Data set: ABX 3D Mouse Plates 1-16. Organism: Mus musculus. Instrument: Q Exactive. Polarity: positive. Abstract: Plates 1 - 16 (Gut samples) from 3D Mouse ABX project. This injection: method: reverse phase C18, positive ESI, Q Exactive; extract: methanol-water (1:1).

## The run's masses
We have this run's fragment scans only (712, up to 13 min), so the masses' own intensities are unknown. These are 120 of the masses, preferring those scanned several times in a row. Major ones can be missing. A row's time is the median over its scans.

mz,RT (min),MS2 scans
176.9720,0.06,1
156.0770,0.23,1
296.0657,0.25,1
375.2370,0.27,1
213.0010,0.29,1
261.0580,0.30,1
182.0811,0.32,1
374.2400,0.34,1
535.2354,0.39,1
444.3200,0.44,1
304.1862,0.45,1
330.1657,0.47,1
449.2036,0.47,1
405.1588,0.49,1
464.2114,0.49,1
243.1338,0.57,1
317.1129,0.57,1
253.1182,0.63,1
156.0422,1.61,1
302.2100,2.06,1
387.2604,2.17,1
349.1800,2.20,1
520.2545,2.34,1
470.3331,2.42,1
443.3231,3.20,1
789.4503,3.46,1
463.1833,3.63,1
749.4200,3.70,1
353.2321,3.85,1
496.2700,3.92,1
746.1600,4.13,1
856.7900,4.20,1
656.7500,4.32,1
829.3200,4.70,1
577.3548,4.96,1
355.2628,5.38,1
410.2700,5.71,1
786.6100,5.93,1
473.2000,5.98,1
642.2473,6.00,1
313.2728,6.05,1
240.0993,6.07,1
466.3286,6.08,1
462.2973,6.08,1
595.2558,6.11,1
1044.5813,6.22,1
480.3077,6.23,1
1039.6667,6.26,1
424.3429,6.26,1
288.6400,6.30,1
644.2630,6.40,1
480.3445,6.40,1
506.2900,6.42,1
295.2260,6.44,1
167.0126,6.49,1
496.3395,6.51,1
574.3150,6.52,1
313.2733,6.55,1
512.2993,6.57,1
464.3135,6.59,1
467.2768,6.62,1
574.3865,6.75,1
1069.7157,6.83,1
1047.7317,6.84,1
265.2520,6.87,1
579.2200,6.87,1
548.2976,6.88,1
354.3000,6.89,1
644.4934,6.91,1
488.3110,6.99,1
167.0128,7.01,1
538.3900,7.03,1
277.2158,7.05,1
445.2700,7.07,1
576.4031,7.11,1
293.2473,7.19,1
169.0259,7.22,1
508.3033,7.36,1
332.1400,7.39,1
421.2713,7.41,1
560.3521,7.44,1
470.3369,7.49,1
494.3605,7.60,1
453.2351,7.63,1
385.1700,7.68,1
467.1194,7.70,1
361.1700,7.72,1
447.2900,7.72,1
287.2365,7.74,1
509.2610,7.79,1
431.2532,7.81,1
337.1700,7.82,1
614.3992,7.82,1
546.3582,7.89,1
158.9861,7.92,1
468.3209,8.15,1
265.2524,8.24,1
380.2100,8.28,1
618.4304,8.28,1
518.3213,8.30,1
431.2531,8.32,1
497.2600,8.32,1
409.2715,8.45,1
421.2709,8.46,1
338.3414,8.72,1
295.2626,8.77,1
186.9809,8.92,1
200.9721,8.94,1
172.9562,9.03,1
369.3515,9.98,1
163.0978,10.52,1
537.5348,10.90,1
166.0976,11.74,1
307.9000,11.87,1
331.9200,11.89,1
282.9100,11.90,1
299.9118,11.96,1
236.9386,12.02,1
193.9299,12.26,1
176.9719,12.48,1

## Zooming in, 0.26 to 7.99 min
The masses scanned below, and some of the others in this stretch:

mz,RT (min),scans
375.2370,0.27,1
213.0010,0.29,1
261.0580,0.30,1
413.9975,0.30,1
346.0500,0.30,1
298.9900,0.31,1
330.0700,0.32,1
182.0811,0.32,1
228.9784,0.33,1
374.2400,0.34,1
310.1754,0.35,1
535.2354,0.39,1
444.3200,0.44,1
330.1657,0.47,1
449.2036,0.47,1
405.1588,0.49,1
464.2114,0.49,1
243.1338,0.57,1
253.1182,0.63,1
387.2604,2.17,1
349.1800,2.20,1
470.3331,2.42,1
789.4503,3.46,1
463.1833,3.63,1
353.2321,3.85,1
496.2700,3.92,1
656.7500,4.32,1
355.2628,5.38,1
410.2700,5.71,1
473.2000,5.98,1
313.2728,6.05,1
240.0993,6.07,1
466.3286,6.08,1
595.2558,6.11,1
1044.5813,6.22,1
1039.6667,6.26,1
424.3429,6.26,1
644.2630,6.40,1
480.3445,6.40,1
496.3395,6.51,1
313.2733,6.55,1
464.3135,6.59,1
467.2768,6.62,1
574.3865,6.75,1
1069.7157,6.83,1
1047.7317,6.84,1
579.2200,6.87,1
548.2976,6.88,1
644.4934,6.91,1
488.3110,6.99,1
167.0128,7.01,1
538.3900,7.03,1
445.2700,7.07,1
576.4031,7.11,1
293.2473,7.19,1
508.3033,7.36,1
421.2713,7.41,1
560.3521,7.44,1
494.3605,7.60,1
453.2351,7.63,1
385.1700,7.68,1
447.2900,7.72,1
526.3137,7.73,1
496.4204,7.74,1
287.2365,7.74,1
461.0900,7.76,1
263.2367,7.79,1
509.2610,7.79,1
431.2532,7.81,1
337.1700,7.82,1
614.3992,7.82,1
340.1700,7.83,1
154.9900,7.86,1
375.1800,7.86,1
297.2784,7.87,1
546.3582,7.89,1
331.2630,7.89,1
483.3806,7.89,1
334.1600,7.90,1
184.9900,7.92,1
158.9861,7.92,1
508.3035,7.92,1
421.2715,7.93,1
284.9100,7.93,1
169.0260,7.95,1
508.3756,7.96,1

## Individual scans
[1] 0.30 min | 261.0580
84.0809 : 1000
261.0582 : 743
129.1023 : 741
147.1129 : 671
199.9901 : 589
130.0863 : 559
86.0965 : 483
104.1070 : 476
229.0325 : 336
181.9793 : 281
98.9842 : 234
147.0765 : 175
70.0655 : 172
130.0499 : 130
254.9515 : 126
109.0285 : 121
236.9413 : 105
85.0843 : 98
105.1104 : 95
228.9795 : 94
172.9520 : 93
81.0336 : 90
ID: Mass differences fit CH4O to 229.0325. Fragments with one fitting formula: 130.0499 C5H8NO3+, 109.0285 C6H5O2+, 81.0336 C5H5O+, 70.0655 C4H8N+. No confident formula. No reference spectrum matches.

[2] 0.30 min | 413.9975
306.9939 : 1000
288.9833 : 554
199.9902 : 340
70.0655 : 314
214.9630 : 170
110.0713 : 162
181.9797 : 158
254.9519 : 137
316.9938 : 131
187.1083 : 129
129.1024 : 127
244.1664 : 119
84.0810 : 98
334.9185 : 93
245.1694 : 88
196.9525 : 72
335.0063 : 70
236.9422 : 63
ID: Fragments with one fitting formula: 129.1024 C6H13N2O+, 110.0713 C5H8N3+, 84.0810 C5H10N+, 70.0655 C4H8N+. No confident formula. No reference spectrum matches.

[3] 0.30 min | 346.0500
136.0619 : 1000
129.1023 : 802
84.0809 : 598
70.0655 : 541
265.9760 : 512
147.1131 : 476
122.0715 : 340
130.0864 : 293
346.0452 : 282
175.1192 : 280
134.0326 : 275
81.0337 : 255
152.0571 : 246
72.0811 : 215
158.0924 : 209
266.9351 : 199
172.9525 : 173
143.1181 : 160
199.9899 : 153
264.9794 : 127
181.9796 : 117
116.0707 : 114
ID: Fragments with one fitting formula: 143.1181 C7H15N2O+, 136.0619 C5H6N5+, 130.0864 C6H12NO2+, 129.1023 C6H13N2O+, 122.0715 C6H8N3+, 116.0707 C5H10NO2+, 84.0809 C5H10N+, 81.0337 C5H5O+, 72.0811 C4H10N+, 70.0655 C4H8N+. No confident formula. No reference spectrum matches.

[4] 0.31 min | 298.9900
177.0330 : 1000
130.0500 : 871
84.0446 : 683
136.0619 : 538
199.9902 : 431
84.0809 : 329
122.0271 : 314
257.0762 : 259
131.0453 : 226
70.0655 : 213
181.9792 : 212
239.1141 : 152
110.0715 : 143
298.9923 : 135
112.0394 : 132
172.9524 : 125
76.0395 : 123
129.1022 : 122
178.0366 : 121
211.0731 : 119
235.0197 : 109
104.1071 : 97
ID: Fragments with one fitting formula: 84.0809 C5H10N+, 84.0446 C4H6NO+, 76.0395 C2H6NO2+, 70.0655 C4H8N+. No confident formula. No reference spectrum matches.

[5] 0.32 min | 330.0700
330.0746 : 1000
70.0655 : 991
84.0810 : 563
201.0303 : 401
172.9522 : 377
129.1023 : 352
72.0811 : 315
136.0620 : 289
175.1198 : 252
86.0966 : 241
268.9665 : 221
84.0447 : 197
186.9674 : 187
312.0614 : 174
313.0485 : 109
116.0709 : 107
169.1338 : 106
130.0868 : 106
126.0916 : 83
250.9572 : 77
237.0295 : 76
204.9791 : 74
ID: Fragments with one fitting formula: 136.0620 C5H6N5+, 129.1023 C6H13N2O+, 126.0916 C7H12NO+, 116.0709 C5H10NO2+, 86.0966 C5H12N+, 84.0810 C5H10N+, 84.0447 C4H6NO+, 72.0811 C4H10N+, 70.0655 C4H8N+. No confident formula. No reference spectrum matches.

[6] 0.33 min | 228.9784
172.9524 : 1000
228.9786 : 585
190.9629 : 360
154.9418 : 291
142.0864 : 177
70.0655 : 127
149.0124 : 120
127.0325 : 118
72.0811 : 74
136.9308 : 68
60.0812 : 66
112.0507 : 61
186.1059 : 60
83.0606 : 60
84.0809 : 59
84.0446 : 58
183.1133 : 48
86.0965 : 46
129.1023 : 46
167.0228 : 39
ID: Likely inorganic or metal-containing ion. This scan alone may not settle the call.

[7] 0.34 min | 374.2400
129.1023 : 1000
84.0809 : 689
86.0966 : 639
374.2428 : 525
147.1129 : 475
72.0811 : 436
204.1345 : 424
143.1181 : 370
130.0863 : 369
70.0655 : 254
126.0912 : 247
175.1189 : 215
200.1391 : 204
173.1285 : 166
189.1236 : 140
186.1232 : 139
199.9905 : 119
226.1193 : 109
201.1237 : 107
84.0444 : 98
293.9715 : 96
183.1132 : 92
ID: Tentative formulas, best first: C16H32N5O5+, score 0.84. Top candidate: [M+H]+ of C16H31N5O5. If C16H32N5O5+: fragments: 226.1193 C10H16N3O3+, 204.1345 C8H18N3O3+, 201.1237 C9H17N2O3+, 200.1391 C9H18N3O2+, 189.1236 C8H17N2O3+, 186.1232 C8H16N3O2+, 183.1132 C9H15N2O2+, 175.1189 C6H15N4O2+, 173.1285 C8H17N2O2+, 147.1129 C6H15N2O2+, 143.1181 C7H15N2O+, 130.0863 C6H12NO2+, 129.1023 C6H13N2O+, 126.0912 C7H12NO+, 86.0966 C5H12N+, 84.0809 C5H10N+, 84.0444 C4H6NO+, 72.0811 C4H10N+, 70.0655 C4H8N+. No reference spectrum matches. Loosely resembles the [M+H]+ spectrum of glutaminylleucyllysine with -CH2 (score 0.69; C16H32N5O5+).

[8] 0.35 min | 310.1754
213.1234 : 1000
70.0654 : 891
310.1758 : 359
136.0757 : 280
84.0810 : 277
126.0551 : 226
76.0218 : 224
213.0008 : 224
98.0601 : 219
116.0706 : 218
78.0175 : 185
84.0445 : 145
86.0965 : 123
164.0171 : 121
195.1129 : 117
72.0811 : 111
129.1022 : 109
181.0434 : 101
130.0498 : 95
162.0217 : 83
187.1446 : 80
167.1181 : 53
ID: Likely Pro-Pro-Pro, O=C(O)C1CCCN1C(=O)C1CCCN1C(=O)C1CCCN1 or a close isomer (C15H23N3O4, [M+H]+). Class: Polypeptides.
Peak formulas, by exact mass:
70.0654 = C4H8N+
72.0811 = C4H10N+
84.0445 = C4H6NO+
84.0810 = C5H10N+
86.0965 = C5H12N+
98.0601 = C5H8NO+
116.0706 = C5H10NO2+ (loss of C10H14N2O2)
126.0551 = C6H8NO2+ (loss of C9H16N2O2)
129.1022 = C6H13N2O+ (loss of C9H11NO3)
130.0498 = C5H8NO3+ (loss of C10H16N2O)
136.0757 = C8H10NO+ (loss of C7H14N2O3)
167.1181 = C9H15N2O+ (loss of C6H9NO3)
187.1446 = C9H19N2O2+ (loss of C6H5NO2)
195.1129 = C10H15N2O2+ (loss of C5H9NO2)
213.1234 = C10H17N2O3+ (loss of C5H7NO)
310.1758 = C15H24N3O4+ precursor

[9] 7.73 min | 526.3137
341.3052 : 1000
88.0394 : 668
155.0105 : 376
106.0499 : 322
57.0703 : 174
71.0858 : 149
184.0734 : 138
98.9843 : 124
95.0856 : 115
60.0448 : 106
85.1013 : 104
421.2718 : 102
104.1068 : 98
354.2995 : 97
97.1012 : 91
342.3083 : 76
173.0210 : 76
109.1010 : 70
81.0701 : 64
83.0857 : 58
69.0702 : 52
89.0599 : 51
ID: Tentatively the lipid LPS 18:0 (C24H48NO9P, [M+H]+).
Peak formulas, by exact mass:
57.0703 = C4H9+
60.0448 = C2H6NO+
69.0702 = C5H9+
71.0858 = C5H11+
81.0701 = C6H9+
83.0857 = C6H11+
85.1013 = C6H13+
88.0394 = C3H6NO2+
89.0599 = C4H9O2+
95.0856 = C7H11+
97.1012 = C7H13+
98.9843 = H4O4P+
104.1068 = C5H14NO+
106.0499 = C3H8NO3+
109.1010 = C8H13+
155.0105 = C3H8O5P+
173.0210 = C3H10O6P+
184.0734 = C5H15NO4P+
341.3052 = C21H41O3+ (loss of C3H8NO6P)
354.2995 = C21H40NO3+ (loss of C3H9O6P)
421.2718 = C21H42O6P+ (loss of C3H7NO3)

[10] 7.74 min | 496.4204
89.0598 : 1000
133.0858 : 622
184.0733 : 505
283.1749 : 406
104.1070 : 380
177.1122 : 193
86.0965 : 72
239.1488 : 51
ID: Fragments with one fitting formula: 133.0858 C6H13O3+, 104.1070 C5H14NO+, 89.0598 C4H9O2+, 86.0965 C5H12N+. No confident formula. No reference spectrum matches.

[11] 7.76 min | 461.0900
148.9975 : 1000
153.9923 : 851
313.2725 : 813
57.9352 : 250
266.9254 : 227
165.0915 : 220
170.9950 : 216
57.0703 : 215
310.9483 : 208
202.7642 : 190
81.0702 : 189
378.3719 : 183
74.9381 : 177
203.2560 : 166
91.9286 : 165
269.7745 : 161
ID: Fragments with one fitting formula: 165.0915 C10H13O2+, 81.0702 C6H9+, 57.0703 C4H9+. No confident formula. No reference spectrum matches.

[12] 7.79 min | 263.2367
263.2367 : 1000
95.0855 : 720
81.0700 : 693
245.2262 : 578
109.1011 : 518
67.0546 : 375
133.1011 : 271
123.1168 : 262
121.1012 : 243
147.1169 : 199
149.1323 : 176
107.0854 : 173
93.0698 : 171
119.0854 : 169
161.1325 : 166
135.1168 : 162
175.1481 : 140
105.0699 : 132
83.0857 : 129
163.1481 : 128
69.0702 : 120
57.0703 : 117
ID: The ion is C18H31O+. Class: Fatty Acyls.
Peak formulas, by exact mass:
57.0703 = C4H9+
67.0546 = C5H7+ (loss of C13H24O)
69.0702 = C5H9+ (loss of C13H22O)
81.0700 = C6H9+ (loss of C12H22O)
83.0857 = C6H11+ (loss of C12H20O)
93.0698 = C7H9+ (loss of C11H22O)
95.0855 = C7H11+ (loss of C11H20O)
105.0699 = C8H9+ (loss of C10H22O)
107.0854 = C8H11+ (loss of C10H20O)
109.1011 = C8H13+ (loss of C10H18O)
119.0854 = C9H11+ (loss of C9H20O)
121.1012 = C9H13+ (loss of C9H18O)
123.1168 = C9H15+ (loss of C9H16O)
133.1011 = C10H13+ (loss of C8H18O)
135.1168 = C10H15+ (loss of C8H16O)
147.1169 = C11H15+ (loss of C7H16O)
149.1323 = C11H17+ (loss of C7H14O)
161.1325 = C12H17+ (loss of C6H14O)
163.1481 = C12H19+ (loss of C6H12O)
175.1481 = C13H19+ (loss of C5H12O)
245.2262 = C18H29+ (loss of H2O)
263.2367 = C18H31O+ precursor

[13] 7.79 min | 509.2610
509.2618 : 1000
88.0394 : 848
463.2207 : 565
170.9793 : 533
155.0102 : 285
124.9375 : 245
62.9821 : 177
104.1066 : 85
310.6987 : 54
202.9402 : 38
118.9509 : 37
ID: Mass differences fit C2H6O to 463.2207. Fragments with one fitting formula: 104.1066 C5H14NO+, 88.0394 C3H6NO2+. No confident formula. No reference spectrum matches.

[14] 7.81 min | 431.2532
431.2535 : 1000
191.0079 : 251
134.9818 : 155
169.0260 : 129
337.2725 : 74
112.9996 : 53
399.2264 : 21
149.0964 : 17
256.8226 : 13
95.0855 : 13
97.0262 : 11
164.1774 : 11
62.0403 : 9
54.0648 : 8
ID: Ion formula probably C20H41NaO6P+.
Ranked candidates for C20H41O6P [M+Na]+:
13% CCCCCCCCCCCCCCCC1OCC(COP(=O)(O)OC)O1 (in silico)
87% other
Peak formulas, by exact mass:
95.0855 = C7H11+
97.0262 = C3H6NaO2+
134.9818 = CH5NaO4P+
149.0964 = C10H13O+
191.0079 = C4H9NaO5P+
337.2725 = C19H38NaO3+ (loss of CH3O3P)
399.2264 = C19H37NaO5P+ (loss of CH4O)
431.2535 = C20H41NaO6P+ precursor

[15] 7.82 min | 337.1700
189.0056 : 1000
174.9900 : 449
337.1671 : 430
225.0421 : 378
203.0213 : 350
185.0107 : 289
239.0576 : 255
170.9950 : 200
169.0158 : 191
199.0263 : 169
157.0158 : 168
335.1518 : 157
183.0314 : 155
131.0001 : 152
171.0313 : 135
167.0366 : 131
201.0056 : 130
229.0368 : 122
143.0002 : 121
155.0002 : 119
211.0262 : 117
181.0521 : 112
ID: Probably not a sample metabolite as such: nickel adduct ion, NiC15H35O2S+.

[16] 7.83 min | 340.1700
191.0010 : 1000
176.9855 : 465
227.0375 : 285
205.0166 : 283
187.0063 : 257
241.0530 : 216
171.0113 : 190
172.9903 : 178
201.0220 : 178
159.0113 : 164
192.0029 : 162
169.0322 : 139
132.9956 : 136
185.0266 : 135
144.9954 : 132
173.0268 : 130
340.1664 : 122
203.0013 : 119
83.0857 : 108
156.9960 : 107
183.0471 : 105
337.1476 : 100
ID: Fragments with one fitting formula: 83.0857 C6H11+. No confident formula. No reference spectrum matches.

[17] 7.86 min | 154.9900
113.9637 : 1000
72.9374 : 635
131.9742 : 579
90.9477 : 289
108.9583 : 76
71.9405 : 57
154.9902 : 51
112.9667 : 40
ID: Likely inorganic or metal-containing ion.

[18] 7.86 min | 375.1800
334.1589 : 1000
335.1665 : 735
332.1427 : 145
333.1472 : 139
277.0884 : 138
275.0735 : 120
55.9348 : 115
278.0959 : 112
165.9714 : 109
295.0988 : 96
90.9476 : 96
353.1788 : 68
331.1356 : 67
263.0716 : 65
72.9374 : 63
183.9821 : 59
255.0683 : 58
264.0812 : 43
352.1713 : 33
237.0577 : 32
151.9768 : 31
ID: Ion formula probably C22H23N4O2+. This scan alone may not settle the call. Some main peaks are unassigned, so the spectrum may be mixed.

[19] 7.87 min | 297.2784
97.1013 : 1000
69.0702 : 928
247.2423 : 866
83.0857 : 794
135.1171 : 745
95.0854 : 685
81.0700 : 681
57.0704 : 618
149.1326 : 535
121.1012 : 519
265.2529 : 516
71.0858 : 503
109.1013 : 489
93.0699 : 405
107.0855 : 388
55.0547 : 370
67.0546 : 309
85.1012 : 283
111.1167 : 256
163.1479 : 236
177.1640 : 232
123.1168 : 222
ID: Tentatively the lipid FA 18:1 methyl ester (C19H36O2, [M+H]+).
Peak formulas, by exact mass:
55.0547 = C4H7+
57.0704 = C4H9+
67.0546 = C5H7+
69.0702 = C5H9+
71.0858 = C5H11+
81.0700 = C6H9+
83.0857 = C6H11+
85.1012 = C6H13+
93.0699 = C7H9+
95.0854 = C7H11+
97.1013 = C7H13+
107.0855 = C8H11+
109.1013 = C8H13+ (loss of C11H24O2)
111.1167 = C8H15+ (loss of C11H22O2)
121.1012 = C9H13+
123.1168 = C9H15+ (loss of C10H22O2)
135.1171 = C10H15+
149.1326 = C11H17+
163.1479 = C12H19+
247.2423 = C18H31+
265.2529 = C18H33O+ (loss of CH4O)

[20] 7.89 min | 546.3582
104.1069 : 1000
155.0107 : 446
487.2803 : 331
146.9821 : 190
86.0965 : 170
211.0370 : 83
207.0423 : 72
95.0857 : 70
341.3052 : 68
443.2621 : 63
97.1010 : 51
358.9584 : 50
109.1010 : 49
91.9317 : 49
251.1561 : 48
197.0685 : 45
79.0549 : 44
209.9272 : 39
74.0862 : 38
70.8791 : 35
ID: Fragments with one fitting formula: 104.1069 C5H14NO+, 97.1010 C7H13+, 95.0857 C7H11+, 86.0965 C5H12N+. No confident formula. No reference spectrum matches.

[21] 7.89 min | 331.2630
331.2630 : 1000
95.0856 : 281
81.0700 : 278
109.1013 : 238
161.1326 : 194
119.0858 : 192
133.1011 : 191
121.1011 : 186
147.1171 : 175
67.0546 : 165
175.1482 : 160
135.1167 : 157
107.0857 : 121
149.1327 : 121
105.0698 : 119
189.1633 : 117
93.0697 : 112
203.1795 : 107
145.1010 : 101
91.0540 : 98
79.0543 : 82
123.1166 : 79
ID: Tentatively the lipid FA 22:4;O (C22H36O3, [M+H-H2O]+).
Peak formulas, by exact mass:
67.0546 = C5H7+
79.0543 = C6H7+
81.0700 = C6H9+
91.0540 = C7H7+
93.0697 = C7H9+
95.0856 = C7H11+
105.0698 = C8H9+
107.0857 = C8H11+
109.1013 = C8H13+
119.0858 = C9H11+
121.1011 = C9H13+
123.1166 = C9H15+
133.1011 = C10H13+ (loss of C12H22O2)
135.1167 = C10H15+ (loss of C12H20O2)
145.1010 = C11H13+ (loss of C11H22O2)
147.1171 = C11H15+ (loss of C11H20O2)
149.1327 = C11H17+ (loss of C11H18O2)
161.1326 = C12H17+ (loss of C10H18O2)
175.1482 = C13H19+ (loss of C9H16O2)
189.1633 = C14H21+ (loss of C8H14O2)
203.1795 = C15H23+ (loss of C7H12O2)
331.2630 = C22H35O2+ precursor

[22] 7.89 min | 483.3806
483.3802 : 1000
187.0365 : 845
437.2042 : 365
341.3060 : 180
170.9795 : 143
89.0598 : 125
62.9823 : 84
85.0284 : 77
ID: Ion formula probably C30H52NaO3+. This scan alone may not settle the call.
Peak formulas, by exact mass:
85.0284 = C4H5O2+
187.0365 = C9H8NaO3+
341.3060 = C21H41O3+ (loss of C9H11Na)
483.3802 = C30H52NaO3+ precursor

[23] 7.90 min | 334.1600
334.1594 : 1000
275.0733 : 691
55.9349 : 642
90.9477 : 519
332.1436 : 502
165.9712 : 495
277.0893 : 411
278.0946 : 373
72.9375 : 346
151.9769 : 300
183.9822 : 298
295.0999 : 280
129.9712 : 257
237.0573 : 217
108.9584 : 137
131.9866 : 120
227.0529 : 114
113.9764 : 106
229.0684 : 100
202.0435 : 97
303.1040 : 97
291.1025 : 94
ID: Probably not a sample metabolite as such: iron adduct ion, FeC15H33NOCl+.

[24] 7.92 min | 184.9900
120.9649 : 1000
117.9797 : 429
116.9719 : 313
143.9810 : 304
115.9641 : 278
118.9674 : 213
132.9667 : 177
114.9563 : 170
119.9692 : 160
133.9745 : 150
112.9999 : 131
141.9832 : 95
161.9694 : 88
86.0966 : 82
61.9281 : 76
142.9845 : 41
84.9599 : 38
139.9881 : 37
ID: Likely inorganic or metal-containing ion.

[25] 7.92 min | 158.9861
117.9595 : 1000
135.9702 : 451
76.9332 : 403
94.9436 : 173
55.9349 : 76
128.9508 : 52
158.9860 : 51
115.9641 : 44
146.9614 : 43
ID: Likely inorganic or metal-containing ion.

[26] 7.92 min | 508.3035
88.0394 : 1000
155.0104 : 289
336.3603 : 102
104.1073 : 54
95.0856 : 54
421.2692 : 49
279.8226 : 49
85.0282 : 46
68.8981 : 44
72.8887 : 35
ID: Ion formula probably C24H47NO8P+.
Peak formulas, by exact mass:
85.0282 = C4H5O2+
88.0394 = C3H6NO2+
95.0856 = C7H11+
104.1073 = C5H14NO+
155.0104 = C3H8O5P+

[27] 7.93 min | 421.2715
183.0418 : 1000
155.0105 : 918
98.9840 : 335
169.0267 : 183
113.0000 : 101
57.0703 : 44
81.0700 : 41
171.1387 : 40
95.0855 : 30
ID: Ion formula probably C21H42O6P+.
Peak formulas, by exact mass:
57.0703 = C4H9+
81.0700 = C6H9+
98.9840 = H4O4P+
113.0000 = CH6O4P+
155.0105 = C3H8O5P+
169.0267 = C4H10O5P+
183.0418 = C5H12O5P+

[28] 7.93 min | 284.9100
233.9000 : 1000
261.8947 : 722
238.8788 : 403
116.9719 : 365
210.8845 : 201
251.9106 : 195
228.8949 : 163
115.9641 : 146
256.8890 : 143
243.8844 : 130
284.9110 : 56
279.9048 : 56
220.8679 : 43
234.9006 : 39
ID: Likely inorganic or metal-containing ion.

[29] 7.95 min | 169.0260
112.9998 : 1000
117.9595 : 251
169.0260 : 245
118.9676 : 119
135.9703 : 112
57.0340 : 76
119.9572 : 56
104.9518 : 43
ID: C4H10O5P+; most likely C4H9O5P as [M+H]+. No structure assigned. Class: Organic phosphoric acids and derivatives. This scan alone may not settle the call.
Ranked candidates for C4H9O5P [M+H]+:
12% methyl oxiran-2-ylmethyl hydrogen phosphate, COP(=O)(O)OCC1CO1
3% COP1(=O)OCC(O)CO1
85% other
Peak formulas, by exact mass:
57.0340 = C3H5O+ (loss of CH5O4P)
112.9998 = CH6O4P+ (loss of C3H4O)
169.0260 = C4H10O5P+ precursor

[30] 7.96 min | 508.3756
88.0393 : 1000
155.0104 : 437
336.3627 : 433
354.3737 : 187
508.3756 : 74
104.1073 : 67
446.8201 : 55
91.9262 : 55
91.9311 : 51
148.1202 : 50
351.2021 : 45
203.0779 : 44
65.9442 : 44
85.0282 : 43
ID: Tentatively the lipid LPE O-21:1 (C26H54NO6P, [M+H]+).
Peak formulas, by exact mass:
85.0282 = C4H5O2+
88.0393 = C3H6NO2+
104.1073 = C5H14NO+
155.0104 = C3H8O5P+
336.3627 = C23H46N+ (loss of C3H9O6P)
354.3737 = C23H48NO+ (loss of C3H7O5P)
508.3756 = C26H55NO6P+ precursor

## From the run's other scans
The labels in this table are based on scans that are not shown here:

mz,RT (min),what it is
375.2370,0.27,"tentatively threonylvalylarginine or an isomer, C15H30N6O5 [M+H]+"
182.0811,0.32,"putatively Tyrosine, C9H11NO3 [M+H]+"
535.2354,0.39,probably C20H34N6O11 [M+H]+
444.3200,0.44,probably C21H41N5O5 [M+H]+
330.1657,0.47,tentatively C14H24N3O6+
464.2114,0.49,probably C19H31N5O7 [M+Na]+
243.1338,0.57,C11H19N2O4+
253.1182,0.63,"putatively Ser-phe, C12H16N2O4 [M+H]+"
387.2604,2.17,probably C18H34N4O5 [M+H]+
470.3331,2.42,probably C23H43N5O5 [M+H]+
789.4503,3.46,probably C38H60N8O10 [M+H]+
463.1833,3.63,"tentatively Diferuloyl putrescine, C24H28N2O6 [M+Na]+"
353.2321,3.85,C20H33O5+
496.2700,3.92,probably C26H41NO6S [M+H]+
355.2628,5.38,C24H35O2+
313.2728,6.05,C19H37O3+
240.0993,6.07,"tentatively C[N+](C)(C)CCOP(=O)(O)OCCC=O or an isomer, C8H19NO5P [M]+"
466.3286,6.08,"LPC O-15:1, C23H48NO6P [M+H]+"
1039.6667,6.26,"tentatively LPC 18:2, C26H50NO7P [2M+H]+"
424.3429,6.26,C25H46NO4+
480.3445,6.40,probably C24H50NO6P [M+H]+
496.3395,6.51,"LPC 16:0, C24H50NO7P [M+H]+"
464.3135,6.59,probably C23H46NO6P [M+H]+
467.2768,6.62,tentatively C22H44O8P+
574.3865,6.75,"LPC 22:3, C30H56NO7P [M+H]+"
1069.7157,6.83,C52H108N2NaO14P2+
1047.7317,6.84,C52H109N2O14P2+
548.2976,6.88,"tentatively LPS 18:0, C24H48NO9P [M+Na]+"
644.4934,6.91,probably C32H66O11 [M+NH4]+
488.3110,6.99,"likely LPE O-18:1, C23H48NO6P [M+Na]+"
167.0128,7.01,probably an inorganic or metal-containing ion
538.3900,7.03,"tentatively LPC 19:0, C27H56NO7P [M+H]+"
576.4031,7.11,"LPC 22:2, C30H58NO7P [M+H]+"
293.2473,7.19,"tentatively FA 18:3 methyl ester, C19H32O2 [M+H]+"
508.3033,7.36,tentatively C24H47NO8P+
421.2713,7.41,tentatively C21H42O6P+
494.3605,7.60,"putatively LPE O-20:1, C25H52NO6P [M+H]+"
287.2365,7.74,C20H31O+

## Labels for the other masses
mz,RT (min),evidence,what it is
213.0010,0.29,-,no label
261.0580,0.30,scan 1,no label
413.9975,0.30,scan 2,no label
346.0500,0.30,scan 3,no label
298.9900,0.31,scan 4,no label
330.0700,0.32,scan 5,no label
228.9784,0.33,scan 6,probably an inorganic or metal-containing ion
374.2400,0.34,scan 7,no label
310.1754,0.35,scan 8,"likely Pro-Pro-Pro or an isomer, C15H23N3O4 [M+H]+"
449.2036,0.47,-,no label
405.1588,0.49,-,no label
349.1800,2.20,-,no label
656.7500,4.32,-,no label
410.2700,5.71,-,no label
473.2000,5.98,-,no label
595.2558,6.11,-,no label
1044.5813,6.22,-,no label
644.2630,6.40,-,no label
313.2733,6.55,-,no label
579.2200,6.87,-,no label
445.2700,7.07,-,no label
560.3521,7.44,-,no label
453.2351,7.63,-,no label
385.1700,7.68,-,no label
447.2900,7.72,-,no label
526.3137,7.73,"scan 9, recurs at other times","tentatively LPS 18:0, C24H48NO9P [M+H]+ (perhaps background, or a peak's tail)"
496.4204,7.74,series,"probably an ethoxylated polymer, in a series 44.026 Da apart in neutral mass"
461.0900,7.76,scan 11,no label
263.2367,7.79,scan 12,C18H31O+
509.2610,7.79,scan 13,no label
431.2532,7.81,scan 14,tentatively C20H41NaO6P+
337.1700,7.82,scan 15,probably a nickel adduct ion
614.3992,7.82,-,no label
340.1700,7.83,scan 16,no label
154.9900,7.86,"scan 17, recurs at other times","probably an inorganic or metal-containing ion (perhaps background, or a peak's tail)"
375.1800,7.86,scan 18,tentatively C22H23N4O2+ (the spectrum may be mixed)
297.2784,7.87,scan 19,"tentatively FA 18:1 methyl ester, C19H36O2 [M+H]+"
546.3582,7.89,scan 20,no label
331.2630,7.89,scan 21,"tentatively FA 22:4;O, C22H36O3 [M+H-H2O]+"
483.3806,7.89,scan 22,tentatively C30H52NaO3+
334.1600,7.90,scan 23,probably an iron adduct ion
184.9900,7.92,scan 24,probably an inorganic or metal-containing ion
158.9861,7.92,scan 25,probably an inorganic or metal-containing ion
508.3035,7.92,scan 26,tentatively C24H47NO8P+
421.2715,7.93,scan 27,tentatively C21H42O6P+
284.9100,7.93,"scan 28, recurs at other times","probably an inorganic or metal-containing ion (perhaps background, or a peak's tail)"
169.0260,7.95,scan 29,probably C4H9O5P [M+H]+
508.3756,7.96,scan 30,"tentatively LPE O-21:1, C26H54NO6P [M+H]+"